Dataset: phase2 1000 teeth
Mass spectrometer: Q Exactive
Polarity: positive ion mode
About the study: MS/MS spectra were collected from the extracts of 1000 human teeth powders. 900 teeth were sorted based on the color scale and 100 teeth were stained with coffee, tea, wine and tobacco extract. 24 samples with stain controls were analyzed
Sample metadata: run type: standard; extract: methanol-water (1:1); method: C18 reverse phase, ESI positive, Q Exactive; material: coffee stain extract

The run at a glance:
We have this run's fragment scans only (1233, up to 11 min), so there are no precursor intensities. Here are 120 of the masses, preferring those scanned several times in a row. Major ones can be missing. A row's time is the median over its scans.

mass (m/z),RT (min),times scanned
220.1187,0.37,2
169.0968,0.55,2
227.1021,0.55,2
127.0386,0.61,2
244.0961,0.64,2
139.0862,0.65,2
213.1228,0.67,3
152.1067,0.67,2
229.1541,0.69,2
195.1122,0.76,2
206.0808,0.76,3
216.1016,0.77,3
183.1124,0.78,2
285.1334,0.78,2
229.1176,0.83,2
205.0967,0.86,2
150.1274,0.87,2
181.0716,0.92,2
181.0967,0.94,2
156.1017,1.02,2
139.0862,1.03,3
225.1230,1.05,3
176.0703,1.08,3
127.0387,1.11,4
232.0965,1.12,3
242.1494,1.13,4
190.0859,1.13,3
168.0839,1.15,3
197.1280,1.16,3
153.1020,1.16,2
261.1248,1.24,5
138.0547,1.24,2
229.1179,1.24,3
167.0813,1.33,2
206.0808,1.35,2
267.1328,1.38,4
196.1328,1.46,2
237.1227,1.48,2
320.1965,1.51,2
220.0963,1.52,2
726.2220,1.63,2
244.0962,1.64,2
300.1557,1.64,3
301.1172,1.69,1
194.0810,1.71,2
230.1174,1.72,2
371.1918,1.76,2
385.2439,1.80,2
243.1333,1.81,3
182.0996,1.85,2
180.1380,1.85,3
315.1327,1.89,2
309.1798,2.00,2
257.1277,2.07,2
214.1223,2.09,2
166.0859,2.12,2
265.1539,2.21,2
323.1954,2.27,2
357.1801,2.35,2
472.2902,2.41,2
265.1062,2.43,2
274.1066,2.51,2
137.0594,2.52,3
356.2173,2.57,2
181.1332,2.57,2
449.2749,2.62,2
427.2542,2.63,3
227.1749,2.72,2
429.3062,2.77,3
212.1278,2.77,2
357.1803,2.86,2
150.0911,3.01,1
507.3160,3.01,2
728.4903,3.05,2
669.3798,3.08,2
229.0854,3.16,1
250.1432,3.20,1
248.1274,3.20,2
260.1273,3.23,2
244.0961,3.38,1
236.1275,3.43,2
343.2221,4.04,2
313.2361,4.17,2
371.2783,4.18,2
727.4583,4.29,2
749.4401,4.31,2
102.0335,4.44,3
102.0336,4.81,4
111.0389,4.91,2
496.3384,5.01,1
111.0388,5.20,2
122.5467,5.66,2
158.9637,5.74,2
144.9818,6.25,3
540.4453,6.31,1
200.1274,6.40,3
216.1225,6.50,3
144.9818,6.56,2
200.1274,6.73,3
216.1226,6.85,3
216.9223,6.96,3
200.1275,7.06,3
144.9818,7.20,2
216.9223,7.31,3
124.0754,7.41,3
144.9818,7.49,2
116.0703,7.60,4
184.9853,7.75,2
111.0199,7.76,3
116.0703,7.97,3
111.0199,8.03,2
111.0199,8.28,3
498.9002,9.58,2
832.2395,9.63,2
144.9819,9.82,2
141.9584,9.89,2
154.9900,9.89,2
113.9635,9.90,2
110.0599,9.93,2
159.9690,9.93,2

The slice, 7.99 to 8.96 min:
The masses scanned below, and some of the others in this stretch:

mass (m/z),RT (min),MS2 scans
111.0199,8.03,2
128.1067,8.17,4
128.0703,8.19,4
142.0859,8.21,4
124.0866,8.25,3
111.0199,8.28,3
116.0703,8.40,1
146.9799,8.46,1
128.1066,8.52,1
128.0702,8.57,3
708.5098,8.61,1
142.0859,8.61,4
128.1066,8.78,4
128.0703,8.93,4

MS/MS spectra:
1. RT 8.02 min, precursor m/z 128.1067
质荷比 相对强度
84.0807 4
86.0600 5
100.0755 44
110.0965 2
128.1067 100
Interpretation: Composition C7H14NO+; not identified further. (p = 1.00).
Peaks:
- 84.0807: C5H10N+
- 86.0600: C4H8NO+
- 100.0755: C5H10NO+
- 128.1067: C7H14NO+ precursor

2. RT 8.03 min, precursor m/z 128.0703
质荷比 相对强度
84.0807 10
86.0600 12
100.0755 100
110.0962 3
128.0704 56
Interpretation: Composition C6H10NO2+; not identified further. (p = 1.00).
Peaks:
- 84.0807: C5H10N+
- 86.0600: C4H8NO+
- 100.0755: C5H10NO+
- 128.0704: C6H10NO2+ precursor

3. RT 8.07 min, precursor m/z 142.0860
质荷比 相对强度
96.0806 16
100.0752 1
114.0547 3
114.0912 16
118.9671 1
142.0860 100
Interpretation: Composition C7H12NO2+; not identified further. (p = 1.00). Class: Carboxylic acids and derivatives.
Peaks:
- 96.0806: C6H10N+
- 100.0752: C5H10NO+
- 114.0547: C5H8NO2+
- 114.0912: C6H12NO+
- 142.0860: C7H12NO2+ precursor

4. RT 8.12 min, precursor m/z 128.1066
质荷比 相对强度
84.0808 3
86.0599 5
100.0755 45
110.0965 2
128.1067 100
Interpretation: Composition C7H14NO+; not identified further. (p = 1.00).
Peaks:
- 84.0808: C5H10N+
- 86.0599: C4H8NO+
- 100.0755: C5H10NO+
- 128.1067: C7H14NO+ precursor

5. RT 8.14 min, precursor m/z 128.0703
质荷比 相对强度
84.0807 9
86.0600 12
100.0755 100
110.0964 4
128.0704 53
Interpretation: Composition C6H10NO2+; not identified further. (p = 1.00).
Peaks:
- 84.0807: C5H10N+
- 86.0600: C4H8NO+
- 100.0755: C5H10NO+
- 128.0704: C6H10NO2+ precursor

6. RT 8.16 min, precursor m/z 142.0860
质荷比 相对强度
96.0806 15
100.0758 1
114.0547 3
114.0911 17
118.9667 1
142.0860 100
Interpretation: Composition C7H12NO2+; not identified further. (p = 1.00). Class: Carboxylic acids and derivatives.
Peaks:
- 96.0806: C6H10N+
- 100.0758: C5H10NO+
- 114.0547: C5H8NO2+
- 114.0911: C6H12NO+
- 142.0860: C7H12NO2+ precursor

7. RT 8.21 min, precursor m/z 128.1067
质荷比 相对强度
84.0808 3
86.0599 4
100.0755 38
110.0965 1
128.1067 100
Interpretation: Composition C7H14NO+; not identified further. (p = 1.00).
Peaks:
- 84.0808: C5H10N+
- 86.0599: C4H8NO+
- 100.0755: C5H10NO+
- 128.1067: C7H14NO+ precursor

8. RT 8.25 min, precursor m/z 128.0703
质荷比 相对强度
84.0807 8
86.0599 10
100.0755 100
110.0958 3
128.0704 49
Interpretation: Composition C6H10NO2+; not identified further. (p = 1.00).
Peaks:
- 84.0807: C5H10N+
- 86.0599: C4H8NO+
- 100.0755: C5H10NO+
- 128.0704: C6H10NO2+ precursor

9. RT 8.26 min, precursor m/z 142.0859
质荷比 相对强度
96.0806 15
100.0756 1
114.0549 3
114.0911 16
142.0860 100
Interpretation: Composition C7H12NO2+; not identified further. (p = 1.00). Class: Carboxylic acids and derivatives.
Peaks:
- 96.0806: C6H10N+
- 100.0756: C5H10NO+
- 114.0549: C5H8NO2+
- 114.0911: C6H12NO+
- 142.0860: C7H12NO2+ precursor

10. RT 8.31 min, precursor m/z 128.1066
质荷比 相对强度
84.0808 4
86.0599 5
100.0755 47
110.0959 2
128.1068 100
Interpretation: Composition C7H14NO+; not identified further. (p = 1.00).
Peaks:
- 84.0808: C5H10N+
- 86.0599: C4H8NO+
- 100.0755: C5H10NO+
- 128.1068: C7H14NO+ precursor

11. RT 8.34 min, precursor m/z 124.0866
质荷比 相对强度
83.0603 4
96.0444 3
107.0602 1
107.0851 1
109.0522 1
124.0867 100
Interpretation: Composition C6H10N3+; not identified further. (p = 1.00).
Peaks:
- 83.0603: C4H7N2+
- 107.0602: C6H7N2+
- 124.0867: C6H10N3+ precursor

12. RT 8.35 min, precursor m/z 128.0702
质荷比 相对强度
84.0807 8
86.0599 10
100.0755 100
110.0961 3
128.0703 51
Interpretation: Composition C6H10NO2+; not identified further. (p = 1.00).
Peaks:
- 84.0807: C5H10N+
- 86.0599: C4H8NO+
- 100.0755: C5H10NO+
- 128.0703: C6H10NO2+ precursor

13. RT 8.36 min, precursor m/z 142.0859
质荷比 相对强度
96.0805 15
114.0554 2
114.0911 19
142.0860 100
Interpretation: Composition C7H12NO2+; not identified further. (p = 1.00). Class: Carboxylic acids and derivatives.
Peaks:
- 96.0805: C6H10N+
- 114.0554: C5H8NO2+
- 114.0911: C6H12NO+
- 142.0860: C7H12NO2+ precursor

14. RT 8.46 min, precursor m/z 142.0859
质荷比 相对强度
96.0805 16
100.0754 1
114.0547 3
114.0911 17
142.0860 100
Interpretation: Composition C7H12NO2+; not identified further. (p = 1.00). Class: Carboxylic acids and derivatives.
Peaks:
- 96.0805: C6H10N+
- 114.0547: C5H8NO2+
- 114.0911: C6H12NO+
- 142.0860: C7H12NO2+ precursor

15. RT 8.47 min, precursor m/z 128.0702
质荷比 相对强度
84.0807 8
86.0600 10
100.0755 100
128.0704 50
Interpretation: Composition C6H10NO2+; not identified further. (p = 1.00).
Peaks:
- 84.0807: C5H10N+
- 86.0600: C4H8NO+
- 100.0755: C5H10NO+
- 128.0704: C6H10NO2+ precursor

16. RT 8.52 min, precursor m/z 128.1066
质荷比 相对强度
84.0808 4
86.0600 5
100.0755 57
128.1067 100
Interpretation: Composition C7H14NO+; not identified further. (p = 1.00).
Peaks:
- 84.0808: C5H10N+
- 86.0600: C4H8NO+
- 100.0755: C5H10NO+
- 128.1067: C7H14NO+ precursor

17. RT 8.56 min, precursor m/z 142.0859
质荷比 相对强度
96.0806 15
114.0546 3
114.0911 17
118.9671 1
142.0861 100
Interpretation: Composition C7H12NO2+; not identified further. (p = 1.00). Class: Carboxylic acids and derivatives.
Peaks:
- 96.0806: C6H10N+
- 114.0546: C5H8NO2+
- 114.0911: C6H12NO+
- 142.0861: C7H12NO2+ precursor

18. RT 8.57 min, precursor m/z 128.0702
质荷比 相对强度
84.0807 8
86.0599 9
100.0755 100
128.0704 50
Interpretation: Composition C6H10NO2+; not identified further. (p = 1.00).
Peaks:
- 84.0807: C5H10N+
- 86.0599: C4H8NO+
- 100.0755: C5H10NO+
- 128.0704: C6H10NO2+ precursor

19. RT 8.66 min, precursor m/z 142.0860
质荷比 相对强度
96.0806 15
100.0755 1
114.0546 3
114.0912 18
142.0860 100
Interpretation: Composition C7H12NO2+; not identified further. (p = 1.00). Class: Carboxylic acids and derivatives.
Peaks:
- 96.0806: C6H10N+
- 100.0755: C5H10NO+
- 114.0546: C5H8NO2+
- 114.0912: C6H12NO+
- 142.0860: C7H12NO2+ precursor

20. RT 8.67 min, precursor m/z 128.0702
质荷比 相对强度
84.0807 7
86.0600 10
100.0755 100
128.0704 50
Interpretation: Composition C6H10NO2+; not identified further. (p = 1.00).
Peaks:
- 84.0807: C5H10N+
- 86.0600: C4H8NO+
- 100.0755: C5H10NO+
- 128.0704: C6H10NO2+ precursor

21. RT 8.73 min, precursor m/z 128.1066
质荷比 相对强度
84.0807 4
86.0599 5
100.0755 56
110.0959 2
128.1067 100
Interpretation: Composition C7H14NO+; not identified further. (p = 1.00).
Peaks:
- 84.0807: C5H10N+
- 86.0599: C4H8NO+
- 100.0755: C5H10NO+
- 128.1067: C7H14NO+ precursor

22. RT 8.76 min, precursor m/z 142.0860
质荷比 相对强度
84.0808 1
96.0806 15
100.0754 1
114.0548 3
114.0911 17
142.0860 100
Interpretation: Composition C7H12NO2+; not identified further. (p = 1.00). Class: Carboxylic acids and derivatives.
Peaks:
- 96.0806: C6H10N+
- 100.0754: C5H10NO+
- 114.0548: C5H8NO2+
- 114.0911: C6H12NO+
- 142.0860: C7H12NO2+ precursor

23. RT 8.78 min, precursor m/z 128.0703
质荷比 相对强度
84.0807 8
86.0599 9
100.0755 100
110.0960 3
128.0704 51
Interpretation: Composition C6H10NO2+; not identified further. (p = 1.00).
Peaks:
- 84.0807: C5H10N+
- 86.0599: C4H8NO+
- 100.0755: C5H10NO+
- 128.0704: C6H10NO2+ precursor

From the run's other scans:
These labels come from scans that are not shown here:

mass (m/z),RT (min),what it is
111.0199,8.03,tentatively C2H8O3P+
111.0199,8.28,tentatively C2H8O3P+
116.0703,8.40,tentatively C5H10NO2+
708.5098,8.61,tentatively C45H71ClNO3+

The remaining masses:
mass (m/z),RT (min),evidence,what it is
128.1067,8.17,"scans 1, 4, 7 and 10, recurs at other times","C7H14NO+ (perhaps background, or a peak's tail)"
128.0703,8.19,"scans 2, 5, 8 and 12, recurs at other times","C6H10NO2+ (perhaps background, or a peak's tail)"
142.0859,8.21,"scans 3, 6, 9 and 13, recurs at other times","C7H12NO2+ (perhaps background, or a peak's tail)"
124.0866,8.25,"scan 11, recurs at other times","C6H10N3+ (perhaps background, or a peak's tail)"
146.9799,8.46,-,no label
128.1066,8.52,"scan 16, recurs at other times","C7H14NO+ (perhaps background, or a peak's tail)"
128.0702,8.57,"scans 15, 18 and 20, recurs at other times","C6H10NO2+ (perhaps background, or a peak's tail)"
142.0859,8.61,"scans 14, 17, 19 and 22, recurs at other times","C7H12NO2+ (perhaps background, or a peak's tail)"
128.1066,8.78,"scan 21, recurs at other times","C7H14NO+ (perhaps background, or a peak's tail)"
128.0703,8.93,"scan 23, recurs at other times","C6H10NO2+ (perhaps background, or a peak's tail)"